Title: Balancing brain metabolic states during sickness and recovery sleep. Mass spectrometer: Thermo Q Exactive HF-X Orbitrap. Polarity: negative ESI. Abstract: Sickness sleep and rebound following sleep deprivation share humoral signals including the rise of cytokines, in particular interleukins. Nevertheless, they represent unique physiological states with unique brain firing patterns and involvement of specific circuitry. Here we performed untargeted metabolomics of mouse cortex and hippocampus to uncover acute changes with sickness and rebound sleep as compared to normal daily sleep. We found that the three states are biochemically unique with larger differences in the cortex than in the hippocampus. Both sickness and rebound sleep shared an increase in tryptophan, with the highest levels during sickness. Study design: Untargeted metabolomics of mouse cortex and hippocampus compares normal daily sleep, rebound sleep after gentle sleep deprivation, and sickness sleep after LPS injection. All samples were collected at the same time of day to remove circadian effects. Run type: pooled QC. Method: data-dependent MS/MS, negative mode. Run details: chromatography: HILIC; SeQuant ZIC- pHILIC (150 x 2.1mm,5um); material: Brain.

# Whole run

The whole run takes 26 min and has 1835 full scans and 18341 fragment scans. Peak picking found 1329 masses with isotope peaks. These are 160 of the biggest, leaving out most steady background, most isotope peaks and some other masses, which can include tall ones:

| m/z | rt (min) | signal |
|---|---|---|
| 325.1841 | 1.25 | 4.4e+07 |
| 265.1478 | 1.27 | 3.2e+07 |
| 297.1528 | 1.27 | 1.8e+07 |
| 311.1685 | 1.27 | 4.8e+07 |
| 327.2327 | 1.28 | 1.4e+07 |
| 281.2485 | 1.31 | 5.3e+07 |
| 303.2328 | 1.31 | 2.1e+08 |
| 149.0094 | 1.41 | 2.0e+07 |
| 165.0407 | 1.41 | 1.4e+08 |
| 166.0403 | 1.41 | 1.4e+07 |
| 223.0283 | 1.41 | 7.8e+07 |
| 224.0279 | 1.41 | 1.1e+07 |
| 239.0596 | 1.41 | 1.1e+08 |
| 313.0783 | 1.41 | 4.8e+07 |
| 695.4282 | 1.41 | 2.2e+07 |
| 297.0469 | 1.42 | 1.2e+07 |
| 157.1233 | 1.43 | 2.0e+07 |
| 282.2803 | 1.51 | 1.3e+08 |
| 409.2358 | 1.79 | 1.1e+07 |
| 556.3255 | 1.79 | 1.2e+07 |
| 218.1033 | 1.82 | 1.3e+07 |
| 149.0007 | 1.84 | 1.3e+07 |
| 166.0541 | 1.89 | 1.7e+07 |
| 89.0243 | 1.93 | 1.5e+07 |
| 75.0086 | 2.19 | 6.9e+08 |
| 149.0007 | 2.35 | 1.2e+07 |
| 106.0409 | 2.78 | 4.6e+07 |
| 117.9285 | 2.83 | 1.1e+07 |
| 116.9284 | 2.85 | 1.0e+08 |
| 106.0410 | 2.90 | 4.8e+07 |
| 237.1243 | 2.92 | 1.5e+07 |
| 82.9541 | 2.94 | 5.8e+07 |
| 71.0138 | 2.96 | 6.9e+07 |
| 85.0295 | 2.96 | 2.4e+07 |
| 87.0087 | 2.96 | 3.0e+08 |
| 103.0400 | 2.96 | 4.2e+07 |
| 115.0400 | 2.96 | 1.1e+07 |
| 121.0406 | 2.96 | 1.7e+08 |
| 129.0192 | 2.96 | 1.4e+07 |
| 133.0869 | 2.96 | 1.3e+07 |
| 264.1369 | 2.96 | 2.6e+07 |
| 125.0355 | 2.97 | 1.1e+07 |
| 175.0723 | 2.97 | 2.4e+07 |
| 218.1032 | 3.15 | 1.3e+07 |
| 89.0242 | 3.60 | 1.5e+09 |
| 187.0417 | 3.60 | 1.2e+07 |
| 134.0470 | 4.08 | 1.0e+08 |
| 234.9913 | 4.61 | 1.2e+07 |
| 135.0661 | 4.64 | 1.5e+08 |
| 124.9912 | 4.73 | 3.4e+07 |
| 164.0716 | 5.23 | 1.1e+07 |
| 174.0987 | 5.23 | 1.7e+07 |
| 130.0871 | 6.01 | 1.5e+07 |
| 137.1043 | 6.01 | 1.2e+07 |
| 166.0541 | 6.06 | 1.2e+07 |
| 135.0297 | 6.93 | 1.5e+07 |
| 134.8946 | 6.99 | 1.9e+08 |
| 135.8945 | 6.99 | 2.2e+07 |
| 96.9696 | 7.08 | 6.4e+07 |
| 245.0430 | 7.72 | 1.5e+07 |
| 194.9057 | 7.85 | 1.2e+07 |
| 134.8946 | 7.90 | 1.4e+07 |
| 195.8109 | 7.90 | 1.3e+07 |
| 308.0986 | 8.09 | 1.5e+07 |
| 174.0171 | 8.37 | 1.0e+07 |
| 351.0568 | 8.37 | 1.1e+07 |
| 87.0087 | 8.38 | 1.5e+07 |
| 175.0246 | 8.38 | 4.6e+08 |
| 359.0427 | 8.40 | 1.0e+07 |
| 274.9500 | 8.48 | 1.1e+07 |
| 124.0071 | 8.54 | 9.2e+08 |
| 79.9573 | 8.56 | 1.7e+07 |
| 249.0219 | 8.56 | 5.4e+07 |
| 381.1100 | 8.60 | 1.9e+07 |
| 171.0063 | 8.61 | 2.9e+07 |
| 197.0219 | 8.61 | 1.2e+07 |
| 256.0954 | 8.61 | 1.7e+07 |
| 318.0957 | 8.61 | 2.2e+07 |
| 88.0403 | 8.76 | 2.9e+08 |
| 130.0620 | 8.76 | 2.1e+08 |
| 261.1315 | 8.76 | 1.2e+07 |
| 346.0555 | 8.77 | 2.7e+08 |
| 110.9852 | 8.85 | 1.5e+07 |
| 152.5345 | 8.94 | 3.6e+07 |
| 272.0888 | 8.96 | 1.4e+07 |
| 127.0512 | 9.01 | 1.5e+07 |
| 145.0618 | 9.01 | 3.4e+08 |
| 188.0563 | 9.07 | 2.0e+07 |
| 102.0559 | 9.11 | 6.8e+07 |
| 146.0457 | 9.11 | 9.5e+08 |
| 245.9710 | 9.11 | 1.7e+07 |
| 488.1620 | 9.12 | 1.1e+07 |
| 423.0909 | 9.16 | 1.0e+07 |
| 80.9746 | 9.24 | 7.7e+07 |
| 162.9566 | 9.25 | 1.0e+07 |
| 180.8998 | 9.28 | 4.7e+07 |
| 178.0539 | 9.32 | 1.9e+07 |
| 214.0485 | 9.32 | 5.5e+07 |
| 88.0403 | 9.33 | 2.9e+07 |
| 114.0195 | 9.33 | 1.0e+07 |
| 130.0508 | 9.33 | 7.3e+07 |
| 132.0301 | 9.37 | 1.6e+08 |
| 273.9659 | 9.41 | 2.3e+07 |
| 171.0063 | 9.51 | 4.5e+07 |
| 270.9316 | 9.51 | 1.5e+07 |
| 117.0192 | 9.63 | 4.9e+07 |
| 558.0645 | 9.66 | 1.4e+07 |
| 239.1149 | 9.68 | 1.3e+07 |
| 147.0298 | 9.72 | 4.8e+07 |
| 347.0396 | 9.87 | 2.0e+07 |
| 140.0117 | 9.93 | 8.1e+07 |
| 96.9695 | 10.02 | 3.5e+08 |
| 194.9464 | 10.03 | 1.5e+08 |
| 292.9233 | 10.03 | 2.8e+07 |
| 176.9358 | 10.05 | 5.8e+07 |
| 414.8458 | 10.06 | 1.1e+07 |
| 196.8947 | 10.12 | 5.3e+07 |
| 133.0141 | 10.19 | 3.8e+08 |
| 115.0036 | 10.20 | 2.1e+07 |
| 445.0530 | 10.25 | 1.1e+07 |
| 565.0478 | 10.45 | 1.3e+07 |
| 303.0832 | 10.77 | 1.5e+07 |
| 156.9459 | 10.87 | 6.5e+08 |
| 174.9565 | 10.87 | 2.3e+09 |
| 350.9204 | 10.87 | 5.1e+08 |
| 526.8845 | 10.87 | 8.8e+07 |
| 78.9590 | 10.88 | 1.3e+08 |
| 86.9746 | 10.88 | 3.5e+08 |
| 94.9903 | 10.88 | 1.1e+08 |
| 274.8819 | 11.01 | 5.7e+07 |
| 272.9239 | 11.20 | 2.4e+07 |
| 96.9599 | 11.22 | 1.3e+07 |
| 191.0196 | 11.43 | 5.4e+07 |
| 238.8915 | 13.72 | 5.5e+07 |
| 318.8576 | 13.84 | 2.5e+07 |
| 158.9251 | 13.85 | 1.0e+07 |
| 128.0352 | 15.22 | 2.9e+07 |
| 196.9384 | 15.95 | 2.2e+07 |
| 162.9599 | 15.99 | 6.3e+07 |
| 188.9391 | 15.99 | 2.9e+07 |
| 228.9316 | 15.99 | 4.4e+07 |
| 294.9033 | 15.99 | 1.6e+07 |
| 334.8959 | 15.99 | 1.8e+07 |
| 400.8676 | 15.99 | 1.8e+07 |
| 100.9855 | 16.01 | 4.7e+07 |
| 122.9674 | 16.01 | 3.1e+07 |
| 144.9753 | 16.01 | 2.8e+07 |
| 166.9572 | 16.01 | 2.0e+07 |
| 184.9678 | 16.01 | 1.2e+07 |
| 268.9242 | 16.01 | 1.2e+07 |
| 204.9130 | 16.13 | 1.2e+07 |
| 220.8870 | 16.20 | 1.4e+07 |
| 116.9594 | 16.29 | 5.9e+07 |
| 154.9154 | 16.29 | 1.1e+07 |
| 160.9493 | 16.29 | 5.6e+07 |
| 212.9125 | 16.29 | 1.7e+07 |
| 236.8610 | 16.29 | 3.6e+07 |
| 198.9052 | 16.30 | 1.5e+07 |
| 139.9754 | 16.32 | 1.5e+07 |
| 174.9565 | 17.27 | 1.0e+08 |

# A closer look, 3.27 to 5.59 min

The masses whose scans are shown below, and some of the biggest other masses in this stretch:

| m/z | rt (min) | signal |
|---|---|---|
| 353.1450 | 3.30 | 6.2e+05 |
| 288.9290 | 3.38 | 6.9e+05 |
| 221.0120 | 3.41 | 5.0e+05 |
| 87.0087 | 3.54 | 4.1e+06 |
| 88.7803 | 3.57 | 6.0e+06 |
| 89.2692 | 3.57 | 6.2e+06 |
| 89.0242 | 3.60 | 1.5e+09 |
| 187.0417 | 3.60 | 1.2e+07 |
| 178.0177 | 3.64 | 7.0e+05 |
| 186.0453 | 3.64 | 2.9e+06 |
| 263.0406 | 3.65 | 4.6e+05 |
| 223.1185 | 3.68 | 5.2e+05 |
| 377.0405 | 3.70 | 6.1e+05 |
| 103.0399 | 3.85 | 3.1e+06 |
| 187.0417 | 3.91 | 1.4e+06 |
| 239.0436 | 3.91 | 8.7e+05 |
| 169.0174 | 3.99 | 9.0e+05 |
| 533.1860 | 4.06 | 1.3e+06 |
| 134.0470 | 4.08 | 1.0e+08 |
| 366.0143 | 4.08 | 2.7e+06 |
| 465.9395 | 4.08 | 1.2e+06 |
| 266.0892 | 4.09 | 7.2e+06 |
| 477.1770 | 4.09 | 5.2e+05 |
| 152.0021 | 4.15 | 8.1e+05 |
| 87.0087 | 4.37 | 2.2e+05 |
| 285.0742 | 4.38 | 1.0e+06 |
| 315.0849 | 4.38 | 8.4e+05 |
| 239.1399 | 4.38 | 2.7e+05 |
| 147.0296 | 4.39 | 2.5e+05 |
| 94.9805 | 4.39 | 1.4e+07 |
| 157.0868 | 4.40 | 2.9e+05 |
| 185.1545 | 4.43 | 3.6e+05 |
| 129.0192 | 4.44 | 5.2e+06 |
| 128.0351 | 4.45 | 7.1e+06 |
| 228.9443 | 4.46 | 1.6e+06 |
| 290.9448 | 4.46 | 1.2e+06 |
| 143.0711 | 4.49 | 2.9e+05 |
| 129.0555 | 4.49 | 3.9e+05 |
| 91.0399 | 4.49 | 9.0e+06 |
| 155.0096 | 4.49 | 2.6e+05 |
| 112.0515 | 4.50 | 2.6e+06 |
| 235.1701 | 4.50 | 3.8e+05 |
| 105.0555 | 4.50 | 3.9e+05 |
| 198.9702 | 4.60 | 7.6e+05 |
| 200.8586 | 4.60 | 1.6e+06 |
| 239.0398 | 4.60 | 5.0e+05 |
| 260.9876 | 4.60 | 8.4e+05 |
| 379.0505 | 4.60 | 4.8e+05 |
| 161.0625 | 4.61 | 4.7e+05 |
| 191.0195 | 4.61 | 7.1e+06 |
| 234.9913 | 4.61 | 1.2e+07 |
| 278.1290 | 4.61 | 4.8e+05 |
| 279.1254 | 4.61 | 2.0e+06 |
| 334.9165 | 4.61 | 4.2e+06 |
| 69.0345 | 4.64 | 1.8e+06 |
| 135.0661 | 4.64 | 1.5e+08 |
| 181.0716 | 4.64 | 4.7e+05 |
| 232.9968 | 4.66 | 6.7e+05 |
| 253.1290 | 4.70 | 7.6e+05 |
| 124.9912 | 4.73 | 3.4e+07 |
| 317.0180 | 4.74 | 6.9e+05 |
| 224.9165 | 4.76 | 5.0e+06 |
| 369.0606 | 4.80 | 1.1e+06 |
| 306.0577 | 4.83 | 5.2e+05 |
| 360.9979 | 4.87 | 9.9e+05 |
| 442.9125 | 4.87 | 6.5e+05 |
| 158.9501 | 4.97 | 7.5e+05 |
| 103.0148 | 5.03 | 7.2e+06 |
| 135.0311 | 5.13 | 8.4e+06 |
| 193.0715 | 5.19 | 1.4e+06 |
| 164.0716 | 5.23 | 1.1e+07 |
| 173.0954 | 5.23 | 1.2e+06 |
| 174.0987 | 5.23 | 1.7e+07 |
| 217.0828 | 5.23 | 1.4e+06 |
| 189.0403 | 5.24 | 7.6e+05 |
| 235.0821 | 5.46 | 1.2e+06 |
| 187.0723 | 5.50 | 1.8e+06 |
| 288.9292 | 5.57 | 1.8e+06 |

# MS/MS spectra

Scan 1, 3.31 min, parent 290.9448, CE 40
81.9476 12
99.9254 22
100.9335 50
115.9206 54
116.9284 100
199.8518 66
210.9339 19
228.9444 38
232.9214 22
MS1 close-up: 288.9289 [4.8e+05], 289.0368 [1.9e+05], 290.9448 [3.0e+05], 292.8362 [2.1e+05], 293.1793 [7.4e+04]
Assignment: Reads as inorganic or metal-containing ion. (p = 0.80)

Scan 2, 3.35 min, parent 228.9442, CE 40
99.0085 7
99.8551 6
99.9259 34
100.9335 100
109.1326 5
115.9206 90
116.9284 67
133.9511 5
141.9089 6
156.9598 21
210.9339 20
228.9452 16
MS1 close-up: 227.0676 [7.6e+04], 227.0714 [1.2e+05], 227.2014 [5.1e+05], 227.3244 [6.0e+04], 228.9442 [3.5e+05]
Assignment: Reads as inorganic or metal-containing ion. (p = 0.80)

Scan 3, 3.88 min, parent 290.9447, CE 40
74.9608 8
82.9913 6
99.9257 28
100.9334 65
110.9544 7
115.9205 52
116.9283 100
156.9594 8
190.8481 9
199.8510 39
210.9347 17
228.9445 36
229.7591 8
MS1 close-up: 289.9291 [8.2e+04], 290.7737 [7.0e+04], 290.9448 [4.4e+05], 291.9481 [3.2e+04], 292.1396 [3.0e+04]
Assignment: Reads as inorganic or metal-containing ion. (p = 0.80)

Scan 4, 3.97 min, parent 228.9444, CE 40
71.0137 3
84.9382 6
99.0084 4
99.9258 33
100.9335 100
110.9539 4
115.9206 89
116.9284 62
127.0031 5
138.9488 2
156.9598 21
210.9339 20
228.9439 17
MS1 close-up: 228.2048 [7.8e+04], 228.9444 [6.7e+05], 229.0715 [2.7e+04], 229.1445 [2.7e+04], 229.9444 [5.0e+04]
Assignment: Reads as inorganic or metal-containing ion. (p = 0.80)

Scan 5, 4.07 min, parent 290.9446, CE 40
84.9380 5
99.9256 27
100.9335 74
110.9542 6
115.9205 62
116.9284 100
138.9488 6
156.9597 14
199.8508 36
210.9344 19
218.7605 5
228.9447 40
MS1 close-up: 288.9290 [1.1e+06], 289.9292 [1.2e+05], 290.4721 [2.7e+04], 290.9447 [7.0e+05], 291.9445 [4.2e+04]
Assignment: Reads as inorganic or metal-containing ion. (p = 0.80)

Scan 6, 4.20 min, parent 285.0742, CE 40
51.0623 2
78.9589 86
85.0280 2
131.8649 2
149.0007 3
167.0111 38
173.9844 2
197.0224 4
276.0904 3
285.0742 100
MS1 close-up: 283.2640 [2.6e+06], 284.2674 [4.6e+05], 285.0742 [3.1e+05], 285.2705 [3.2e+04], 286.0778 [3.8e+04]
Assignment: Ion formula probably C9H18O8P-. (p = 0.89).
Peaks:
  m/z 78.9589 O3P-
  m/z 167.0111 C4H8O5P- loss of C5H10O3
  m/z 197.0224 C5H10O6P- loss of C4H8O2
  m/z 285.0742 precursor

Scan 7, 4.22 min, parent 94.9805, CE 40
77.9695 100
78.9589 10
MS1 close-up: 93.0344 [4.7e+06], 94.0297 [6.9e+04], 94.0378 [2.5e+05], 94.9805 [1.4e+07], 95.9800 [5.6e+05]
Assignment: Reads as inorganic or metal-containing ion. A better scan would help confirm this. (p = 0.78)

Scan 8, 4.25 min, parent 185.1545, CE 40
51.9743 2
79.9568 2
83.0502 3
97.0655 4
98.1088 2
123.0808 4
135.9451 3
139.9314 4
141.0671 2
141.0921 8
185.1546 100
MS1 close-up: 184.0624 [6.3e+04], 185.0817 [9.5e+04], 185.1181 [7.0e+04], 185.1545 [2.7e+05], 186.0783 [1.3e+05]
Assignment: Ion C11H21O2-, likely [M-H]- of C11H22O2; structure open. (p = 0.94).
Peaks:
  m/z 83.0502 C5H7O- loss of C6H14O
  m/z 97.0655 C6H9O- loss of C5H12O
  m/z 123.0808 C8H11O-
  m/z 141.0921 C8H13O2- loss of C3H8
  m/z 185.1546 precursor
Chance of each structure for C11H22O2 [M-H]-:
  Undecanoic acid, CCCCCCCCCCC(=O)O, p=22%
  not listed, p=78%

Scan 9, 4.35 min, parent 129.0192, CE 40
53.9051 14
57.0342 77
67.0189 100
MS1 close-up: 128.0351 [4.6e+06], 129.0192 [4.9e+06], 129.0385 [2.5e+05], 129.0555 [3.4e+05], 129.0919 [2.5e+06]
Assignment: The ion is C5H5O4-. (p = 1.00).
Peaks:
  m/z 57.0342 C3H5O- loss of C2O3
  m/z 67.0189 C4H3O- loss of CH2O3

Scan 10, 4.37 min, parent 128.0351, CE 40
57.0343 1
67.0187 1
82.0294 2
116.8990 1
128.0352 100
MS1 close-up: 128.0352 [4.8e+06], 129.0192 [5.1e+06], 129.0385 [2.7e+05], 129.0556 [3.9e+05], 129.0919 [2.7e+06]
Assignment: The ion is C5H6NO3-. (p = 0.99).
Peaks:
  m/z 57.0343 C3H5O- loss of C2HNO2
  m/z 67.0187 C4H3O- loss of CH3NO2
  m/z 82.0294 C4H4NO- loss of CH2O2
  m/z 128.0352 precursor

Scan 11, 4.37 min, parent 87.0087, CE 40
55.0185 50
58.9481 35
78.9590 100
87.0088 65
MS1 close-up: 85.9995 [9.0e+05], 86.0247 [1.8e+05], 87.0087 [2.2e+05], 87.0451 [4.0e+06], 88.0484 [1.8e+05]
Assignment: Ion formula probably C3H3O3-. The spectrum may be mixed.

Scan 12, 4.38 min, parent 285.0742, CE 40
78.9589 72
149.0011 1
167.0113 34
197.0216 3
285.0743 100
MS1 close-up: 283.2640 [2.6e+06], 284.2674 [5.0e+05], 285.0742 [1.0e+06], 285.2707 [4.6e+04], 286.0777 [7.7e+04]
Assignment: Ion formula probably C9H18O8P-. (p = 0.89).
Peaks:
  m/z 78.9589 O3P-
  m/z 167.0113 C4H8O5P- loss of C5H10O3
  m/z 285.0743 precursor

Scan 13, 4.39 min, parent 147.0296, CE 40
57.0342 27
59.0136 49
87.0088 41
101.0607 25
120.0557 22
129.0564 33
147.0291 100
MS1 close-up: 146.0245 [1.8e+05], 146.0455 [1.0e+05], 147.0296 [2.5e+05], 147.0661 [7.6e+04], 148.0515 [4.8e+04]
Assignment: The ion is C5H7O5-. (p = 0.99).
Peaks:
  m/z 57.0342 C3H5O- loss of C2H2O4
  m/z 59.0136 C2H3O2- loss of C3H4O3
  m/z 87.0088 C3H3O3- loss of C2H4O2
  m/z 147.0291 precursor

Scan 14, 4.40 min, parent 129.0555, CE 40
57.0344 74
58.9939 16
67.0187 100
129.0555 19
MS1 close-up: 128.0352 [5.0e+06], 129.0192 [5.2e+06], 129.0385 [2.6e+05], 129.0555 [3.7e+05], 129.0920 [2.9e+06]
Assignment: The ion is C6H9O3-. (p = 0.99).
Peaks:
  m/z 57.0344 C3H5O- loss of C3H4O2
  m/z 67.0187 C4H3O- loss of C2H6O2
  m/z 129.0555 precursor

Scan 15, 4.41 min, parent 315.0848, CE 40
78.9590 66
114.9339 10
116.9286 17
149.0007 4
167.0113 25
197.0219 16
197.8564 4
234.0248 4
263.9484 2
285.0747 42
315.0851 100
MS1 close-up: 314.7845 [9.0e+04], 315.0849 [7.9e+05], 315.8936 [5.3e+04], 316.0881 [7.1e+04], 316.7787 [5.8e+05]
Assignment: Ion formula probably C10H20O9P-. (p = 0.87).
Peaks:
  m/z 78.9590 O3P-
  m/z 149.0007 C4H6O4P- loss of C6H14O5
  m/z 167.0113 C4H8O5P- loss of C6H12O4
  m/z 197.0219 C5H10O6P- loss of C5H10O3
  m/z 285.0747 C9H18O8P- loss of CH2O
  m/z 315.0851 precursor

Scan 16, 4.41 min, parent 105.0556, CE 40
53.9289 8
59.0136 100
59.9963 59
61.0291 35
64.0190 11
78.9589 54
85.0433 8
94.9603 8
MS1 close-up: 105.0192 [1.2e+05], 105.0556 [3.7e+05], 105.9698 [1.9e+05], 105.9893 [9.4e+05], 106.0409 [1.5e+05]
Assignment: The ion is C4H9O3-. Another ion of the same compound would help confirm this. (p = 0.98).
Peaks:
  m/z 59.0136 C2H3O2- loss of C2H6O
  m/z 61.0291 C2H5O2- loss of C2H4O

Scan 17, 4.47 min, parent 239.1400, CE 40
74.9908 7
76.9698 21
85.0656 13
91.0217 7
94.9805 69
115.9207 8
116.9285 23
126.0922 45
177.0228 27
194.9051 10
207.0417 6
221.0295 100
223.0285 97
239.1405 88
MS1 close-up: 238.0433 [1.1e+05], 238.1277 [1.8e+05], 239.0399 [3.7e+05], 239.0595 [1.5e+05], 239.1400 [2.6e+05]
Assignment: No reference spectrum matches. No confident formula. By mass alone: 126.0922 C7H12NO-, 85.0656 C5H9O-. The spectrum may be mixed.

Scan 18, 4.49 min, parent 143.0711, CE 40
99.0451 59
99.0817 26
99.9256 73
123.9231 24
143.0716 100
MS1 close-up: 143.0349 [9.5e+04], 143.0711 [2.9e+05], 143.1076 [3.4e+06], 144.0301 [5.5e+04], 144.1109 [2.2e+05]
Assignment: The ion is C7H11O3-. The spectrum may be mixed.

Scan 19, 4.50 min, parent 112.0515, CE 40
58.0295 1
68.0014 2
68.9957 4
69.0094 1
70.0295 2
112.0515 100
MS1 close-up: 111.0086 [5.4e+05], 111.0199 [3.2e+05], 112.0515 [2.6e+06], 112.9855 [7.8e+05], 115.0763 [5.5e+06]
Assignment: The ion is C4H6N3O-. (p = 0.99).
Peaks:
  m/z 58.0295 C2H4NO- loss of C2H2N2
  m/z 68.0014 C2N2O-•
  m/z 69.0094 C2HN2O- loss of C2H5N
  m/z 70.0295 C3H4NO- loss of CH2N2
  m/z 112.0515 precursor

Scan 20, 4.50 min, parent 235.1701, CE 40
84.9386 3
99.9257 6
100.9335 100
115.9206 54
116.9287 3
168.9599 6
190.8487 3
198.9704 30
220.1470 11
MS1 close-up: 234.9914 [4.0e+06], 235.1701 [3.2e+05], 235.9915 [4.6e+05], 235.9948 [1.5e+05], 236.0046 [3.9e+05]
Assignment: Ion C15H23O2-, likely [M-H]- of C15H24O2; structure open. Some main peaks are unassigned, so the spectrum may be mixed. The spectrum may be mixed.

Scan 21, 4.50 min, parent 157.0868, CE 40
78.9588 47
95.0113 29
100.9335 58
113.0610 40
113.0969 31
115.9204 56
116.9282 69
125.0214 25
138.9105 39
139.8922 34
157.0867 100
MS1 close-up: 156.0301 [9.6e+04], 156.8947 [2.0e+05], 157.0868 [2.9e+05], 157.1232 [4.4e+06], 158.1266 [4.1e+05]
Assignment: The ion is C8H13O3-. The spectrum may be mixed.

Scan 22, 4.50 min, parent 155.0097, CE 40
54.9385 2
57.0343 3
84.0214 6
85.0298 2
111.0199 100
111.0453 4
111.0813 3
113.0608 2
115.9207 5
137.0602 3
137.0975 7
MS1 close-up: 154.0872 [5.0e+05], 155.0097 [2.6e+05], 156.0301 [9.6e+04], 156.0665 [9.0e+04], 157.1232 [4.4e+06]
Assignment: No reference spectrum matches. Formula candidates: C5H3N2O4-, score 0.62. If right, neutral C5H4N2O4, [M-H]-. Precursor loses CO2 to 111.0199. By mass alone: 111.0199 C4H3N2O2-.

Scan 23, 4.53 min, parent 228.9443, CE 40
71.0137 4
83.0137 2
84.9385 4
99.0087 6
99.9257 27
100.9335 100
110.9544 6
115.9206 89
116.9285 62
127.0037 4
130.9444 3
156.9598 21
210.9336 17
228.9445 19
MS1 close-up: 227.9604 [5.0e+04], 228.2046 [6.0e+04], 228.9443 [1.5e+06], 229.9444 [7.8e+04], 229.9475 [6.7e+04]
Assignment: Reads as inorganic or metal-containing ion. (p = 0.80)

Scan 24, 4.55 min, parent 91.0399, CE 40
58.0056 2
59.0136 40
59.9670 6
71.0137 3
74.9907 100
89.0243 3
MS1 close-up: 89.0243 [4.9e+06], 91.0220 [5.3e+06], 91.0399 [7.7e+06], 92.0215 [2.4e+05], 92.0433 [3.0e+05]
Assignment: Ion C3H7O3-, likely [M-H]- of C3H8O3; structure open. Some main peaks are unassigned, so the spectrum may be mixed.

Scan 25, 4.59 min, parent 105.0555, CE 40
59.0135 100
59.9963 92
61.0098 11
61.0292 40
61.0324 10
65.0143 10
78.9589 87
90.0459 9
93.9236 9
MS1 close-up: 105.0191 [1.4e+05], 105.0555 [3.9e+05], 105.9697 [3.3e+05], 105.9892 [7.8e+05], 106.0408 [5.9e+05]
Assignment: The ion is C4H9O3-. Another ion of the same compound would help confirm this. Some main peaks are unassigned, so the spectrum may be mixed.

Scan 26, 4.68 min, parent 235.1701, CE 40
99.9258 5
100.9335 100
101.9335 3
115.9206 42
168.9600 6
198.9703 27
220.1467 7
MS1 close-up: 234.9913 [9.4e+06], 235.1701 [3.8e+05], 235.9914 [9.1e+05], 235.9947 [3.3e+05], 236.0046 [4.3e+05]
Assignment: Ion C15H23O2-, likely [M-H]- of C15H24O2; structure open. Some main peaks are unassigned, so the spectrum may be mixed. The spectrum may be mixed.

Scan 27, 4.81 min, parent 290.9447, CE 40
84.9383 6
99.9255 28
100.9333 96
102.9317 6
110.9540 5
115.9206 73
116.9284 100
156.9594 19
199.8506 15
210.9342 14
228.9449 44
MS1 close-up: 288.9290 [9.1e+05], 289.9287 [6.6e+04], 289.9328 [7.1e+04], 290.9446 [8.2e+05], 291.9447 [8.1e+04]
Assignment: Reads as inorganic or metal-containing ion. (p = 0.80)

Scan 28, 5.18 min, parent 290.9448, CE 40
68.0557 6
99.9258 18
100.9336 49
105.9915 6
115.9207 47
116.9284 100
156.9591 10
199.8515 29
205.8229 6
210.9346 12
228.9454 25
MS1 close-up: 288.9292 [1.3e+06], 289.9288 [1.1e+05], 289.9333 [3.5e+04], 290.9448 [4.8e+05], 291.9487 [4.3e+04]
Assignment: Reads as inorganic or metal-containing ion. (p = 0.80)

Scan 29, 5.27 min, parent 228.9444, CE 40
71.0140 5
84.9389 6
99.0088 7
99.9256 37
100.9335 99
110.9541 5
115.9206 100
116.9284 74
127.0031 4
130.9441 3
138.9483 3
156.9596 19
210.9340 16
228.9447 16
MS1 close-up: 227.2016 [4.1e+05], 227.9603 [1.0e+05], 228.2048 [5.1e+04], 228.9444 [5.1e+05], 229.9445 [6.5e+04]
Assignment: Reads as inorganic or metal-containing ion. (p = 0.80)

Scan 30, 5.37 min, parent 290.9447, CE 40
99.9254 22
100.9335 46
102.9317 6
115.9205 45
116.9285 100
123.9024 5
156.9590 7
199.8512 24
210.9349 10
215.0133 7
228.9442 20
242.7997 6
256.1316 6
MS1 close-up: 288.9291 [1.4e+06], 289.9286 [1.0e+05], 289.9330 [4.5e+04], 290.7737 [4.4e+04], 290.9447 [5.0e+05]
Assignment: Reads as inorganic or metal-containing ion. (p = 0.80)

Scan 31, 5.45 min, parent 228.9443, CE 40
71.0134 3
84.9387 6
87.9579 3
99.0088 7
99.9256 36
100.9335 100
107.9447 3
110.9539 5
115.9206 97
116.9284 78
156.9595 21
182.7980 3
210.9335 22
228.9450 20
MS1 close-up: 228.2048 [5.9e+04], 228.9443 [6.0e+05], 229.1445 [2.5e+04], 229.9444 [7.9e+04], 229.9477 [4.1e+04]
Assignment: Reads as inorganic or metal-containing ion. (p = 0.80)

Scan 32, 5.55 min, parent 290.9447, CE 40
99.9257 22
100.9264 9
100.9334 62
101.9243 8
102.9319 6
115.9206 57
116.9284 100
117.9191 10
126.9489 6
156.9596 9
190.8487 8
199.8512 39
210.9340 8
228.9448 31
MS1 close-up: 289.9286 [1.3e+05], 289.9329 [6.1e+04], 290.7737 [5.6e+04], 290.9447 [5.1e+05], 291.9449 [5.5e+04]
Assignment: Reads as inorganic or metal-containing ion. (p = 0.80)

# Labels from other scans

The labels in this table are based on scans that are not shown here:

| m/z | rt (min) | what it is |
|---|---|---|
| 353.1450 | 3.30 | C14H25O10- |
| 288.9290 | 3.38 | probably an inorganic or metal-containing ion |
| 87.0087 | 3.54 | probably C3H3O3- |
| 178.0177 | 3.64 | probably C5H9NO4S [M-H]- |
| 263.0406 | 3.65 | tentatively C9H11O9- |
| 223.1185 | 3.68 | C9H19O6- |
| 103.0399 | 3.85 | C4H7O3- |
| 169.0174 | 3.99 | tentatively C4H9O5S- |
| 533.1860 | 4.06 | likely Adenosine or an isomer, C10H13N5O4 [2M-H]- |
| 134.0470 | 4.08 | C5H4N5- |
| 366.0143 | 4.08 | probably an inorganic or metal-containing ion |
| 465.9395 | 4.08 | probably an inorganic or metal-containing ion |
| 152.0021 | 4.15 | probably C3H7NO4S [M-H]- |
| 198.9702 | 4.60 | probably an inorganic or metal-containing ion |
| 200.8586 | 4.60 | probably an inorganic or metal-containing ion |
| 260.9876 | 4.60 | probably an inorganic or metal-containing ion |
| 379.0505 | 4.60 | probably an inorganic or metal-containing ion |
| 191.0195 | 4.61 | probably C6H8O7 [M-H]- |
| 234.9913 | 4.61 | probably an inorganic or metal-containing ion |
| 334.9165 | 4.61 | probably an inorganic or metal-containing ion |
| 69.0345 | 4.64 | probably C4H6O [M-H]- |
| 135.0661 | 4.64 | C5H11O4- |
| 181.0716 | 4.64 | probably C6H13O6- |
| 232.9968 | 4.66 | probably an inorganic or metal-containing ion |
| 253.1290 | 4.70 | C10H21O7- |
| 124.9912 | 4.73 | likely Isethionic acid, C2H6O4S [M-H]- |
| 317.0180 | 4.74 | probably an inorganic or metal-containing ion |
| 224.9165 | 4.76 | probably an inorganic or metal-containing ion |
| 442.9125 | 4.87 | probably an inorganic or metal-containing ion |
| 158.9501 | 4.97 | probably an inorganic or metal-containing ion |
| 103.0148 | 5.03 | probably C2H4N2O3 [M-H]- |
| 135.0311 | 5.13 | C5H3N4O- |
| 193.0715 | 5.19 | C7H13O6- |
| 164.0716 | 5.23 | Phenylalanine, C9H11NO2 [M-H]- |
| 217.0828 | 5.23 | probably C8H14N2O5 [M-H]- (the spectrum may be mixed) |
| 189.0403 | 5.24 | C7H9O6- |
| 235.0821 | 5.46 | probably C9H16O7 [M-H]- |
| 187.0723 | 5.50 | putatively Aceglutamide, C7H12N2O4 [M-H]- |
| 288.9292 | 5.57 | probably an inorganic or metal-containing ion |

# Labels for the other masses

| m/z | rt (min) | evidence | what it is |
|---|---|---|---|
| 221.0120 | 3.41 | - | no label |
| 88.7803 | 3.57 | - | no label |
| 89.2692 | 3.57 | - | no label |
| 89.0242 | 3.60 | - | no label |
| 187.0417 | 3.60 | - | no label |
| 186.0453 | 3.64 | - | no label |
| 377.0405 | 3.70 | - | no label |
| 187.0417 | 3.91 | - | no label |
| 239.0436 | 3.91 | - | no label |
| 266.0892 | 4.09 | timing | probably [M-H]- of the molecule that gives 533.1860 (likely Adenosine or an isomer) |
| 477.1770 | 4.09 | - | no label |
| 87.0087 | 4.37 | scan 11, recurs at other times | tentatively C3H3O3- (the spectrum may be mixed) (perhaps background, or a peak's tail) |
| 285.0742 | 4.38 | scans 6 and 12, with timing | C9H18O8P-, probably an in-source fragment of the molecule that gives 315.0849 (tentatively C10H20O9P-) |
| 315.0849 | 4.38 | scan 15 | tentatively C10H20O9P- |
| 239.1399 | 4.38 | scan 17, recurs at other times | no label (perhaps background, or a peak's tail) |
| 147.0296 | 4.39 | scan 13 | C5H7O5- |
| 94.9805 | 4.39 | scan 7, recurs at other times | probably an inorganic or metal-containing ion (perhaps background, or a peak's tail) |
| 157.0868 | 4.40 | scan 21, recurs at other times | probably C8H13O3- (the spectrum may be mixed) (perhaps background, or a peak's tail) |
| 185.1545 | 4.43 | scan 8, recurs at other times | probably C11H22O2 [M-H]- (perhaps background, or a peak's tail) |
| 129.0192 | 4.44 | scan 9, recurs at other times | C5H5O4- (perhaps background, or a peak's tail) |
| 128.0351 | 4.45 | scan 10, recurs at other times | C5H6NO3- (perhaps background, or a peak's tail) |
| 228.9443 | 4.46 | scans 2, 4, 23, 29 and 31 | probably an inorganic or metal-containing ion |
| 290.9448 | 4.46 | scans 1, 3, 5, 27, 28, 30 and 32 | probably an inorganic or metal-containing ion |
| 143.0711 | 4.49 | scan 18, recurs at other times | probably C7H11O3- (the spectrum may be mixed) (perhaps background, or a peak's tail) |
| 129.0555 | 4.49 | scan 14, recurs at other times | C6H9O3- (perhaps background, or a peak's tail) |
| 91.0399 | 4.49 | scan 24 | probably C3H8O3 [M-H]- (the spectrum may be mixed) |
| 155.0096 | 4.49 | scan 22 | no label |
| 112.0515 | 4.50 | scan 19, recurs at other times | C4H6N3O- (perhaps background, or a peak's tail) |
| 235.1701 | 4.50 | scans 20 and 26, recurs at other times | probably C15H24O2 [M-H]- (the spectrum may be mixed) (perhaps background, or a peak's tail) |
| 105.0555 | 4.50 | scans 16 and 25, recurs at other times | probably C4H9O3- (perhaps background, or a peak's tail) |
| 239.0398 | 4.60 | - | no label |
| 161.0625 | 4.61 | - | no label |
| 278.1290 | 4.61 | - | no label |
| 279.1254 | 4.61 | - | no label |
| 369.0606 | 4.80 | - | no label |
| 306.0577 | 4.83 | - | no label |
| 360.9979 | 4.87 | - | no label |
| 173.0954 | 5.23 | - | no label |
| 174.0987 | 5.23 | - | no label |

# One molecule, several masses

- At 4.06 min, 2 masses probably come from one molecule, likely Adenosine or an isomer (C10H13N5O4): 533.1860 [2M-H]- and 266.0892 [M-H]-.